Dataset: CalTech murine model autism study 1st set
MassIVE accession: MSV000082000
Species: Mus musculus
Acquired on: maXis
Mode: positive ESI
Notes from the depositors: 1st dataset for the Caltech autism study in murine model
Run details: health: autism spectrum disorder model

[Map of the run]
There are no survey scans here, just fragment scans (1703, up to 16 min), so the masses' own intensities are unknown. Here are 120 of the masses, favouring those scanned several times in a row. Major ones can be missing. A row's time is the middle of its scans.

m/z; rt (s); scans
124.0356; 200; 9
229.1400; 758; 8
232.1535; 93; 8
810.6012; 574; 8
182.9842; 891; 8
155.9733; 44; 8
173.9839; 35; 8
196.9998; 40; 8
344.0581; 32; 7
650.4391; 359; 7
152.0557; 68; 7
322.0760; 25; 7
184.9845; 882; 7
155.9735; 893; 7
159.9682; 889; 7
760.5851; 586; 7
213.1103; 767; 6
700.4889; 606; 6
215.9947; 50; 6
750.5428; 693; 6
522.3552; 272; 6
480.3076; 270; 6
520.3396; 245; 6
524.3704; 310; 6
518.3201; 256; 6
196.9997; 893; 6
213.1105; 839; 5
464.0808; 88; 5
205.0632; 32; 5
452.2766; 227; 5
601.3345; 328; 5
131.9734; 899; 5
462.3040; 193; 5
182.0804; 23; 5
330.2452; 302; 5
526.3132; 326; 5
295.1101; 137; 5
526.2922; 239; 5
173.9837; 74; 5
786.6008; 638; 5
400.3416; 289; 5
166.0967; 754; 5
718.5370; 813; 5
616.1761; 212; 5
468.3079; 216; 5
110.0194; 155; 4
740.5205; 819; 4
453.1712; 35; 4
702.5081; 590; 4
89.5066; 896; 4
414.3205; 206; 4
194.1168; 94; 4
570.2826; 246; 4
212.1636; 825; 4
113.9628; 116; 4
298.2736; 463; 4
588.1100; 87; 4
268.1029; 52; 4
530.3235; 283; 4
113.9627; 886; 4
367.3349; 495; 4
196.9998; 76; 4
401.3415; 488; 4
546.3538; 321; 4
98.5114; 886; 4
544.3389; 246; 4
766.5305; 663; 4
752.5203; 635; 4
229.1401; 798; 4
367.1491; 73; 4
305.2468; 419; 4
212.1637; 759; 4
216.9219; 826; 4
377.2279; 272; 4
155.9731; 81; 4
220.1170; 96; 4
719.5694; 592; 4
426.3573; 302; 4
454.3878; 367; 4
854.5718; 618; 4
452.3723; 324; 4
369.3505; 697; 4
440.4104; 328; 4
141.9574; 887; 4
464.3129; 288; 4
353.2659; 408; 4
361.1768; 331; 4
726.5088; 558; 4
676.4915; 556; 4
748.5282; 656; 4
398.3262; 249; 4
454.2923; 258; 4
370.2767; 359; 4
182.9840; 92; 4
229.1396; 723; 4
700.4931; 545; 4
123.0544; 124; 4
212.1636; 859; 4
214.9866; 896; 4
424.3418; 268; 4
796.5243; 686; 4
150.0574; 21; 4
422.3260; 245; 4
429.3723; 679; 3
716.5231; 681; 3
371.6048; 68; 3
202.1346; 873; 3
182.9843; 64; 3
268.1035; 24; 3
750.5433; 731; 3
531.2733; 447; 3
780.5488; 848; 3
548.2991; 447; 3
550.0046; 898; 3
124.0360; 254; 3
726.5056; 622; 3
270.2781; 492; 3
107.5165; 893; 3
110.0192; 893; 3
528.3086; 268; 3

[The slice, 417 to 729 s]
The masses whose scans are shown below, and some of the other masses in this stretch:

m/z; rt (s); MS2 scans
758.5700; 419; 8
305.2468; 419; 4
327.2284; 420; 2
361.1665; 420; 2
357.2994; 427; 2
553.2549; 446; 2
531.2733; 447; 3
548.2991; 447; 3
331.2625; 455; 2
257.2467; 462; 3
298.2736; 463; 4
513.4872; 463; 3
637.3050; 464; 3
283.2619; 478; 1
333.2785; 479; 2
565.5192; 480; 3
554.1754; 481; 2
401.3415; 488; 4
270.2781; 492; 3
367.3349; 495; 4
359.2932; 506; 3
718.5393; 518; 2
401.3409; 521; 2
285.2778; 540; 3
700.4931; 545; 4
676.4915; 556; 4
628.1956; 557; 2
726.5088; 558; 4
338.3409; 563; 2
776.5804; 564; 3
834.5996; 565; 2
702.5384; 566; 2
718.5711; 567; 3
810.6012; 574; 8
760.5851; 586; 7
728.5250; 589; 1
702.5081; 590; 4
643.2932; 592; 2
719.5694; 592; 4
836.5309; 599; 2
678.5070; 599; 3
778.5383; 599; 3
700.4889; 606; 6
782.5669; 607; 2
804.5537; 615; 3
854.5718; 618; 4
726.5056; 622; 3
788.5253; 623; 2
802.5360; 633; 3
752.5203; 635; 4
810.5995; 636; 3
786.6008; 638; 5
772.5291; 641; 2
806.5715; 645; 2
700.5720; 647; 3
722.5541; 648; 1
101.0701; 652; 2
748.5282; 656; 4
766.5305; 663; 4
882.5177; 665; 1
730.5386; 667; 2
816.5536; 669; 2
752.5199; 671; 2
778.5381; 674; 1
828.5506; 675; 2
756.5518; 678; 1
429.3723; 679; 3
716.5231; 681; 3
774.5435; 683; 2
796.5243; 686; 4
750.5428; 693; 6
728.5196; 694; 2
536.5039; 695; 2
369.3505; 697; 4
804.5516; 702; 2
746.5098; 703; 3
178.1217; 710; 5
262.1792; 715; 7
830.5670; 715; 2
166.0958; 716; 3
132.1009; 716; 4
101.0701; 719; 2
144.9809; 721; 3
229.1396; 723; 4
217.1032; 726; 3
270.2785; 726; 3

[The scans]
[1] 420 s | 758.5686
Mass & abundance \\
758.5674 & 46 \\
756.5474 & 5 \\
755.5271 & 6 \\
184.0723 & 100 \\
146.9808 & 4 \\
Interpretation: Ion C42H81NO8P+, likely [M+H]+ of C42H80NO8P; structure open. Confidence 0.99. Class: Glycerophospholipids.
Fragment ions: m/z 184.0723 C5H15NO4P+; m/z 758.5674 precursor

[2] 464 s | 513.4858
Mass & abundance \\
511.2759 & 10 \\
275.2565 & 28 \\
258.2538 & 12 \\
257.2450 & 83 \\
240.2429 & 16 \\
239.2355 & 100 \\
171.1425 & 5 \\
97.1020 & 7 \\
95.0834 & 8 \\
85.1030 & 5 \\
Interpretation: The ion is C32H65O4+. Confidence 0.96.
Fragment ions: m/z 239.2355 C16H31O+; m/z 257.2450 C16H33O2+; m/z 275.2565 C16H35O3+

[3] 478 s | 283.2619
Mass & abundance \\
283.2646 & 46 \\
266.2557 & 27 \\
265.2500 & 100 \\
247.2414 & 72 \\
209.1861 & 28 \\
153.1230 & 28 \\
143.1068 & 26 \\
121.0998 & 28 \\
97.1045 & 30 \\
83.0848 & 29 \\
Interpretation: The ion is C18H35O2+. Confidence 0.99.
Fragment ions: m/z 83.0848 C6H11+; m/z 121.0998 C9H13+; m/z 143.1068 C8H15O2+; m/z 247.2414 C18H31+ (2 H2O lost); m/z 265.2500 C18H33O+ (H2O lost); m/z 283.2646 precursor

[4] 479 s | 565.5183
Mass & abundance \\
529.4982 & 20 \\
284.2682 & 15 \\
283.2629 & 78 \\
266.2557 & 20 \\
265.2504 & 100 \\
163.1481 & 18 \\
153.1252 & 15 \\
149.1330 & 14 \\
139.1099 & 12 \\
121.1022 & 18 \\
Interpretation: The ion is C36H69O4+. Confidence 1.00. Class: Fatty Acyls.
Fragment ions: m/z 163.1481 C12H19+; m/z 265.2504 C18H33O+; m/z 283.2629 C18H35O2+; m/z 529.4982 C36H65O2+ (2 H2O lost)

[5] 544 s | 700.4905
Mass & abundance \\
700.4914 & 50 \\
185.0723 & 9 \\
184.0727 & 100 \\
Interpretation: Fragments are those of a phosphatidylcholine. Mass fits PC 30:3, C38H70NO8P, as [M+H]+.
Fragment ions: m/z 184.0727 C5H15NO4P+; m/z 700.4914 precursor

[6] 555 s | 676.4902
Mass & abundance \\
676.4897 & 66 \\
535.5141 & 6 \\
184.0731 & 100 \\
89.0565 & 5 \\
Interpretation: PC 28:1, C36H70NO8P, [M+H]+; phosphatidylcholine by its class-specific fragments. Only the total of carbons and double bonds is known.
Fragment ions: m/z 184.0731 C5H15NO4P+; m/z 676.4897 precursor

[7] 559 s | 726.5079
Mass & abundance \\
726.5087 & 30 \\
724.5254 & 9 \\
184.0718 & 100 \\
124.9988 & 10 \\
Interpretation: [M+H]+ of PC 32:4, C40H72NO8P (rule-based lipid annotation).
Fragment ions: m/z 124.9988 C2H6O4P+; m/z 184.0718 C5H15NO4P+; m/z 726.5087 precursor

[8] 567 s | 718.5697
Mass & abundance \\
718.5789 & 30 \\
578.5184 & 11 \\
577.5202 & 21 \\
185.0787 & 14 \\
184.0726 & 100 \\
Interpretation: Lipid: PC O-32:1 (C40H80NO7P, [M+H]+). Sum composition; the individual chains are not resolved.
Fragment ions: m/z 184.0726 C5H15NO4P+; m/z 718.5789 precursor

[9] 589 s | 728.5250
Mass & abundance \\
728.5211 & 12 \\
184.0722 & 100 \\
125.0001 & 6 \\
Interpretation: Ion C40H75NO8P+, likely [M+H]+ of C40H74NO8P; structure open. Confidence 0.92. Class: Glycerophospholipids.
Fragment ions: m/z 125.0001 C2H6O4P+; m/z 184.0722 C5H15NO4P+

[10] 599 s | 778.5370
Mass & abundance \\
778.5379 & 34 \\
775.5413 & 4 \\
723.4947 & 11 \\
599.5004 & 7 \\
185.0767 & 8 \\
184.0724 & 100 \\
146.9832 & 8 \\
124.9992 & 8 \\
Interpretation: Ion C44H77NO8P+, likely [M+H]+ of C44H76NO8P; structure open. Confidence 0.90. Class: Glycerophospholipids.
Fragment ions: m/z 124.9992 C2H6O4P+; m/z 146.9832 C4H4O4P+; m/z 184.0724 C5H15NO4P+; m/z 599.5004 C39H67O4+; m/z 723.4947 C41H72O8P+ (C3H5N lost); m/z 778.5379 precursor

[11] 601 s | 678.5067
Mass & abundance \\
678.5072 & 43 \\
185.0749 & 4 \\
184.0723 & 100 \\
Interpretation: Ion C36H73NO8P+, likely [M+H]+ of C36H72NO8P; structure open. Confidence 1.00. Class: Glycerophospholipids.
Fragment ions: m/z 184.0723 C5H15NO4P+; m/z 678.5072 precursor

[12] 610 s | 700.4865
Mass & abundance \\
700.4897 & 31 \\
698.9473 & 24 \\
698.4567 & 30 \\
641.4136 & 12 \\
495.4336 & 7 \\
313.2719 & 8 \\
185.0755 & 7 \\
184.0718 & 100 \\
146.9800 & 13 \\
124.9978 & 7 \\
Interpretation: The ion is C36H72NNaO8P+. Confidence 0.97. Class: Glycerophospholipids.
Fragment ions: m/z 313.2719 C19H37O3+; m/z 495.4336 C29H60NaO4+; m/z 641.4136 C33H63NaO8P+ (C3H9N lost); m/z 700.4897 precursor

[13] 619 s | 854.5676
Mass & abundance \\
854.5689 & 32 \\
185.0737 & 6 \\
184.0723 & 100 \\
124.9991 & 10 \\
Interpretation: [M+H]+ of PC 42:10, C50H80NO8P. Confidence 0.93.
Fragment ions: m/z 124.9991 C2H6O4P+; m/z 184.0723 C5H15NO4P+; m/z 854.5689 precursor

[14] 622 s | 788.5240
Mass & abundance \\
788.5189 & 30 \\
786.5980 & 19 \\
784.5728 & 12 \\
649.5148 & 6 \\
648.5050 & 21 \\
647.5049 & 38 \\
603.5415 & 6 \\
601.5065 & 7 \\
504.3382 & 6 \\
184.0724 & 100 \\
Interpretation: The ion is C45H75NO8P+. Confidence 0.92. Class: Glycerophospholipids.
Fragment ions: m/z 184.0724 C5H15NO4P+; m/z 649.5148 C43H69O4+; m/z 788.5189 precursor

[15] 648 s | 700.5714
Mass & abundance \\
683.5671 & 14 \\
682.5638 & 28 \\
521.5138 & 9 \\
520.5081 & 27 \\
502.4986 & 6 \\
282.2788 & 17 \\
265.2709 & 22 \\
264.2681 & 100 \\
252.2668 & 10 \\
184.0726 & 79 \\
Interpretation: [M+H]+ of HexCer 18:1;O2/16:0, C40H77NO8 (rule-based lipid annotation). Double-bond positions are not determined.
Fragment ions: m/z 252.2668 C17H34N+; m/z 264.2681 C18H34N+; m/z 282.2788 C18H36NO+; m/z 502.4986 C34H64NO+; m/z 520.5081 C34H66NO2+

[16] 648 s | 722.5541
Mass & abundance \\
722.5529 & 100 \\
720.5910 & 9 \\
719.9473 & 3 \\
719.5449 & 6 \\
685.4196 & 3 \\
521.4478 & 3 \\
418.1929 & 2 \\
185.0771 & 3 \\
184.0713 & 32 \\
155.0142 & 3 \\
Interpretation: Appears at about the same time as scan 15, and the two masses fit one molecule, C40H77NO8, as [M+H]+ there and [M+Na]+ here. Without that clue: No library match. Formula: undetermined.

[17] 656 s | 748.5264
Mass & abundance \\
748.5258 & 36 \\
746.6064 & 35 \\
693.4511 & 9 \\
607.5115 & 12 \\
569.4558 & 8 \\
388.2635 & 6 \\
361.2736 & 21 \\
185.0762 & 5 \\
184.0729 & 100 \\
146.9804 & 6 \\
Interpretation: The ion is C43H75NO7P+. Confidence 0.91. Class: Glycerophospholipids.
Fragment ions: m/z 184.0729 C5H15NO4P+; m/z 361.2736 C23H37O3+; m/z 388.2635 C27H34NO+; m/z 569.4558 C37H61O4+; m/z 748.5258 precursor

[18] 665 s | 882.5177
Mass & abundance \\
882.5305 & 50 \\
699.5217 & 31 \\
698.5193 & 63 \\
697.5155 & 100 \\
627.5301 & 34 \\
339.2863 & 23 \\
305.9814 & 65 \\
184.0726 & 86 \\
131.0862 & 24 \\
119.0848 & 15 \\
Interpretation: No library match. Formula: undetermined. Small ions: 119.0848 C9H11+.

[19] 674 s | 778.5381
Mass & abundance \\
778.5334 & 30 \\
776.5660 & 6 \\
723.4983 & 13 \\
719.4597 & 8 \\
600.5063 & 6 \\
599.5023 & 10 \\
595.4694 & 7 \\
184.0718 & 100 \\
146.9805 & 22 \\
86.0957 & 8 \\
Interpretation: [M+H]+ of PC 36:6, C44H76NO8P. Confidence 0.94.
Fragment ions: m/z 86.0957 C5H12N+; m/z 184.0718 C5H15NO4P+; m/z 599.5023 C39H67O4+; m/z 600.5063 C35H71NO4P+; m/z 719.4597 C41H68O8P+ (C3H9N lost); m/z 723.4983 C44H70NO5P+•; m/z 778.5334 precursor

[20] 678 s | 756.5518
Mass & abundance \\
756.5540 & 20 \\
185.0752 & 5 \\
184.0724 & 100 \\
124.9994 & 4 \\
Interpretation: Level 3: PC 34:3 | C42H78NO8P | [M+H]+. Sum composition; the individual chains are not resolved.
Fragment ions: m/z 124.9994 C2H6O4P+; m/z 184.0724 C5H15NO4P+; m/z 756.5540 precursor

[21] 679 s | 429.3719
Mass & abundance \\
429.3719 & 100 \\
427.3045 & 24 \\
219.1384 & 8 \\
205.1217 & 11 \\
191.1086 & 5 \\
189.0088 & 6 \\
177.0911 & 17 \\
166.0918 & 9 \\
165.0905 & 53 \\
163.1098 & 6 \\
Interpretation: The ion is C29H49O2+. Confidence 0.99.
Fragment ions: m/z 165.0905 C10H13O2+; m/z 177.0911 C11H13O2+; m/z 205.1217 C13H17O2+; m/z 429.3719 precursor

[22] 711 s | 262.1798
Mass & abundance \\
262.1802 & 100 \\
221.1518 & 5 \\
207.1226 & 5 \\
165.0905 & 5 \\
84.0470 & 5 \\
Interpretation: Best ion formula, uncertain: C16H24NO2+. Confidence 0.88.
Fragment ions: m/z 165.0905 C10H13O2+ (C6H11N lost); m/z 221.1518 C14H21O2+ (C2H3N lost); m/z 262.1802 precursor

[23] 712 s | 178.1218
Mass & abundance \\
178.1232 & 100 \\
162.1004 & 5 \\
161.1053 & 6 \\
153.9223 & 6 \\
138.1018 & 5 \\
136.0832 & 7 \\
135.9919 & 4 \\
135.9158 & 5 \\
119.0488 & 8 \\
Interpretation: Best ion formula, uncertain: C11H16NO+. A better scan would help confirm this.

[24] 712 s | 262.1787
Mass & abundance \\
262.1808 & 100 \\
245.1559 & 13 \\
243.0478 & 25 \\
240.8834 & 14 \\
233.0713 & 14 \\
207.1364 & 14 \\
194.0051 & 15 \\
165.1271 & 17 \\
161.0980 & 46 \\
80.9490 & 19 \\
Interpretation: The ion is C16H24NO2+. A better scan would help confirm this.

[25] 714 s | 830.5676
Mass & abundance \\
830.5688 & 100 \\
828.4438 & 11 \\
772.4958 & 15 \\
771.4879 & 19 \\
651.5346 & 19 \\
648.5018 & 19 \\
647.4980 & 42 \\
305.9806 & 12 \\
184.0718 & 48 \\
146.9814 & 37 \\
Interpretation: Tentatively the lipid PC 40:8 (C48H80NO8P, [M+H]+). Confidence 0.58.
Fragment ions: m/z 184.0718 C5H15NO4P+; m/z 771.4879 C45H72O8P+ (C3H9N lost); m/z 772.4958 C45H73O8P+•; m/z 830.5688 precursor

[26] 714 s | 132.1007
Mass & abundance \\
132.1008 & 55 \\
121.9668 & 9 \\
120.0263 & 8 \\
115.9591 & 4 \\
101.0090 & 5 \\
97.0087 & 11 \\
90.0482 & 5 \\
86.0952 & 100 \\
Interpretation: Tentatively Leucine, CC(C)CC(N)C(=O)O or a related isomer (C6H13NO2, [M+H]+). Confidence 0.51. Class: Carboxylic acids and derivatives.
Fragment ions: m/z 86.0952 C5H12N+ (CH2O2 lost); m/z 132.1008 precursor

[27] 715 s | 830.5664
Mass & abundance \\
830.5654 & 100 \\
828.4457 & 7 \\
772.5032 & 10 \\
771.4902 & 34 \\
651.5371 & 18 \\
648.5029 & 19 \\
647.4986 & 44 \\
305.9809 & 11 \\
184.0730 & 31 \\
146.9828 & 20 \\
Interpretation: Probably PC 38:5, C46H82NO8P, as [M+Na]+. Confidence 0.85.
Fragment ions: m/z 146.9828 C4H4O4P+; m/z 771.4902 C43H73NaO8P+ (C3H9N lost); m/z 830.5654 precursor

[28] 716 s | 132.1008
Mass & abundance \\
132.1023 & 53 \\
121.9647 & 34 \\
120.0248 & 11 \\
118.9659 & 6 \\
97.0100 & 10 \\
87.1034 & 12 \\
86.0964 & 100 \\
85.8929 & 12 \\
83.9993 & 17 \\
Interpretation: Tentatively Leucine, CC(C)CC(N)C(=O)O or a related isomer (C6H13NO2, [M+H]+). Confidence 0.64. Class: Carboxylic acids and derivatives. A better scan would help confirm this.
Fragment ions: m/z 86.0964 C5H12N+ (CH2O2 lost); m/z 132.1023 precursor

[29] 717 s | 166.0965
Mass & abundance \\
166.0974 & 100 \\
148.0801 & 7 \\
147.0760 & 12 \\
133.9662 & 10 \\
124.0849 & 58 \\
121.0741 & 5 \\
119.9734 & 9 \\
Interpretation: Best ion formula, uncertain: C8H12N3O+. A better scan would help confirm this.

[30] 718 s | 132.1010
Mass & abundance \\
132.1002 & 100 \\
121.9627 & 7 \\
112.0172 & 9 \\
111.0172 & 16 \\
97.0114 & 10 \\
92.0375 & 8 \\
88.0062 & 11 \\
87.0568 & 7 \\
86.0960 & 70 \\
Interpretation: Tentatively Leucine, CC(C)CC(N)C(=O)O or a related isomer (C6H13NO2, [M+H]+). Confidence 0.64. Class: Carboxylic acids and derivatives. A better scan would help confirm this.
Fragment ions: m/z 86.0960 C5H12N+ (CH2O2 lost); m/z 132.1002 precursor

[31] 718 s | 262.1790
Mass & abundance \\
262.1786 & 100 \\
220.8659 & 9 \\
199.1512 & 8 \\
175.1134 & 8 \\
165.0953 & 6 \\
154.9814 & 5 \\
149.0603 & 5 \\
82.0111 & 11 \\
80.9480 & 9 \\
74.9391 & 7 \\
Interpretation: Best ion formula, uncertain: C16H24NO2+. A better scan would help confirm this.

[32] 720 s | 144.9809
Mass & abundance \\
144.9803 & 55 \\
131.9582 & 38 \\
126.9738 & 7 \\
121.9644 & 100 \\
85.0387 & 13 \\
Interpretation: Likely inorganic or metal-containing ion. Confidence 0.80.

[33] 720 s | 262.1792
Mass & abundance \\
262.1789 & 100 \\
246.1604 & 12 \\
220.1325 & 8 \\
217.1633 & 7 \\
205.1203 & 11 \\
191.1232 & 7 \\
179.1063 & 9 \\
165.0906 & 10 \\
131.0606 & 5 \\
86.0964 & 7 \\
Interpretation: Best ion formula, uncertain: C16H24NO2+. Confidence 0.80.
Candidates for C16H23NO2 [M+H]+, with the chance of each: C=CCC1NC(C)(C)Cc2cc(OC)c(OC)cc21, p=0.26; other, p=0.74
Fragment ions: m/z 86.0964 C5H12N+; m/z 165.0906 C10H13O2+ (C6H11N lost); m/z 179.1063 C11H15O2+ (C5H9N lost); m/z 205.1203 C13H17O2+ (C3H7N lost); m/z 220.1325 C13H18NO2+ (C3H6 lost); m/z 246.1604 C16H22O2+•; m/z 262.1789 precursor

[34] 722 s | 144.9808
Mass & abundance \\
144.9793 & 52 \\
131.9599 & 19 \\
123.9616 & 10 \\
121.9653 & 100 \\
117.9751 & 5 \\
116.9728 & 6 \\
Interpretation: Likely inorganic or metal-containing ion. Confidence 0.80.

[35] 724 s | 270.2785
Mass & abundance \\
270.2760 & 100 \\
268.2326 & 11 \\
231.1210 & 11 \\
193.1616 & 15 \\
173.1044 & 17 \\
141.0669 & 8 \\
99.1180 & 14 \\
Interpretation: The ion is C17H36NO+. A better scan would help confirm this.

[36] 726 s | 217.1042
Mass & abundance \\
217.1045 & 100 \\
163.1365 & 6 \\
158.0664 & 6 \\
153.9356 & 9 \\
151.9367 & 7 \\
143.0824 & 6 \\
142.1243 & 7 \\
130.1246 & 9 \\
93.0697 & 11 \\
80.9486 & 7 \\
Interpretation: Likely inorganic or metal-containing ion. A better scan would help confirm this. Confidence 0.78.

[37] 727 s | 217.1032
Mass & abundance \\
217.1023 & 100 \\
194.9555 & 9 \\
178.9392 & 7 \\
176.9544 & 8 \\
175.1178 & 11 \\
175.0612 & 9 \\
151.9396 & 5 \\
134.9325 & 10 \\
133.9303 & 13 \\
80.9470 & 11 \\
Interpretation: Likely inorganic or metal-containing ion. A better scan would help confirm this. Confidence 0.71.

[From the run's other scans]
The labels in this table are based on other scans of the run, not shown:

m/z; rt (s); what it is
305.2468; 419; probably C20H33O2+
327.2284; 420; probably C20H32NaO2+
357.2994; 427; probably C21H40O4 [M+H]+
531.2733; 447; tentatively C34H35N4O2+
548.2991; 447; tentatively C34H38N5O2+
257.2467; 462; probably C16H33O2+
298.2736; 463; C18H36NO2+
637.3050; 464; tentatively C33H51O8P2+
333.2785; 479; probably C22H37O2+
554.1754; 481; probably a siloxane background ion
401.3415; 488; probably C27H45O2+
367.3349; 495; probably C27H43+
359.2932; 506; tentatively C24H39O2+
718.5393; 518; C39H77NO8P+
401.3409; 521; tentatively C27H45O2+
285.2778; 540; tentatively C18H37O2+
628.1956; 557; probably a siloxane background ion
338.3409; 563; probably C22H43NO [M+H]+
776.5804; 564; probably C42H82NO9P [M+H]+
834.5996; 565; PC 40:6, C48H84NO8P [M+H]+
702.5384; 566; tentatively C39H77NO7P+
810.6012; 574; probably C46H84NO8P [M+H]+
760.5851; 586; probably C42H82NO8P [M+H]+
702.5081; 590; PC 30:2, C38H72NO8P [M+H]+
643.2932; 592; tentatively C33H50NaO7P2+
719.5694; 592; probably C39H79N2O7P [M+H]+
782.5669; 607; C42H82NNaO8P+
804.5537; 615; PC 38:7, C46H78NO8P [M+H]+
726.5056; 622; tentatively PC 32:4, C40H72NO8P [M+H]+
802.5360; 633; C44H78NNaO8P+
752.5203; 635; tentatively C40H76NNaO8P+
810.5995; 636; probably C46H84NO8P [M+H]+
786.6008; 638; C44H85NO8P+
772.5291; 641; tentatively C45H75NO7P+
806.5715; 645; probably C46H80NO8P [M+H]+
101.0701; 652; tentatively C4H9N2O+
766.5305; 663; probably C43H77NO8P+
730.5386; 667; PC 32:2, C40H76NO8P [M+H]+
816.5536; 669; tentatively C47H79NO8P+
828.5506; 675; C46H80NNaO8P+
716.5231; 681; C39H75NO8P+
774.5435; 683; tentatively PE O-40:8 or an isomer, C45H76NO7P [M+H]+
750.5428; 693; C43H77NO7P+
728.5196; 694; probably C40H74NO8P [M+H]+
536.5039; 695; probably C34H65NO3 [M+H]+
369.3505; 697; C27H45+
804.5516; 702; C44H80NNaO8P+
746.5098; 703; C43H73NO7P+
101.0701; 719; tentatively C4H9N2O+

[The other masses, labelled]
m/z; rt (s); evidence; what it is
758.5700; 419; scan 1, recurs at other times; probably C42H80NO8P [M+H]+ (perhaps background, or a peak's tail)
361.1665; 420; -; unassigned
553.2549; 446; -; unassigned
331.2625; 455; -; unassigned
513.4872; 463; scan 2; C32H65O4+
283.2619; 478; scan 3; C18H35O2+
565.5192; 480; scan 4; C36H69O4+
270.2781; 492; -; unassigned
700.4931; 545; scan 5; PC 30:3, C38H70NO8P [M+H]+
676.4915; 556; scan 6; PC 28:1, C36H70NO8P [M+H]+
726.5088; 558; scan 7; PC 32:4, C40H72NO8P [M+H]+
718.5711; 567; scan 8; PC O-32:1, C40H80NO7P [M+H]+
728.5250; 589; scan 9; probably C40H74NO8P [M+H]+
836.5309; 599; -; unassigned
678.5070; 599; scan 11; probably C36H72NO8P [M+H]+
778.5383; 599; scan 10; probably C44H76NO8P [M+H]+
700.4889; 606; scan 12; C36H72NNaO8P+
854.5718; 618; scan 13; PC 42:10, C50H80NO8P [M+H]+
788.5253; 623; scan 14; C45H75NO8P+
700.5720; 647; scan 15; HexCer 18:1;O2/16:0, C40H77NO8 [M+H]+
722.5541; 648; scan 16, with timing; probably [M+Na]+ of the molecule that gives 700.5720 (HexCer 18:1;O2/16:0)
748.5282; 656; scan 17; C43H75NO7P+
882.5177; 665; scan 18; unassigned
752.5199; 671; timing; probably [M+Na]+ of the molecule that gives 730.5386 (PC 32:2)
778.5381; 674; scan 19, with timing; PC 36:6, C44H76NO8P [M+H]+, though it may just be [M+Na]+ of the molecule that gives 756.5518 (PC 34:3)
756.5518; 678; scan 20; PC 34:3, C42H78NO8P [M+H]+
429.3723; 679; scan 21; C29H49O2+
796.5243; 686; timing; probably [M+Na]+ of the molecule that gives 774.5435 (tentatively PE O-40:8 or an isomer)
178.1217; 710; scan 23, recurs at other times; tentatively C11H16NO+ (perhaps background, or a peak's tail)
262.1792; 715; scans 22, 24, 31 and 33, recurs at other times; tentatively C16H24NO2+ (perhaps background, or a peak's tail)
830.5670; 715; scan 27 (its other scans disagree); likely PC 38:5, C46H82NO8P [M+Na]+
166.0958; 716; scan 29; tentatively C8H12N3O+
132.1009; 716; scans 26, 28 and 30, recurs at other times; tentatively Leucine or an isomer, C6H13NO2 [M+H]+ (perhaps background, or a peak's tail)
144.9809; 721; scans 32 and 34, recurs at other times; probably an inorganic or metal-containing ion (perhaps background, or a peak's tail)
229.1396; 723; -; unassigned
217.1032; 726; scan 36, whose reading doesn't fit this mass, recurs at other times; unassigned (perhaps background, or a peak's tail)
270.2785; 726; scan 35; probably C17H36NO+

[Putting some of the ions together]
- At 647 s, 2 masses probably come from one molecule, HexCer 18:1;O2/16:0 (C40H77NO8): 700.5720 [M+H]+ and 722.5541 [M+Na]+.
- At 667 s, 2 masses probably come from one molecule, PC 32:2 (C40H76NO8P): 730.5386 [M+H]+ and 752.5199 [M+Na]+.
- At 683 s, 2 masses probably come from one molecule, tentatively PE O-40:8 or an isomer (C45H76NO7P): 774.5435 [M+H]+ and 796.5243 [M+Na]+.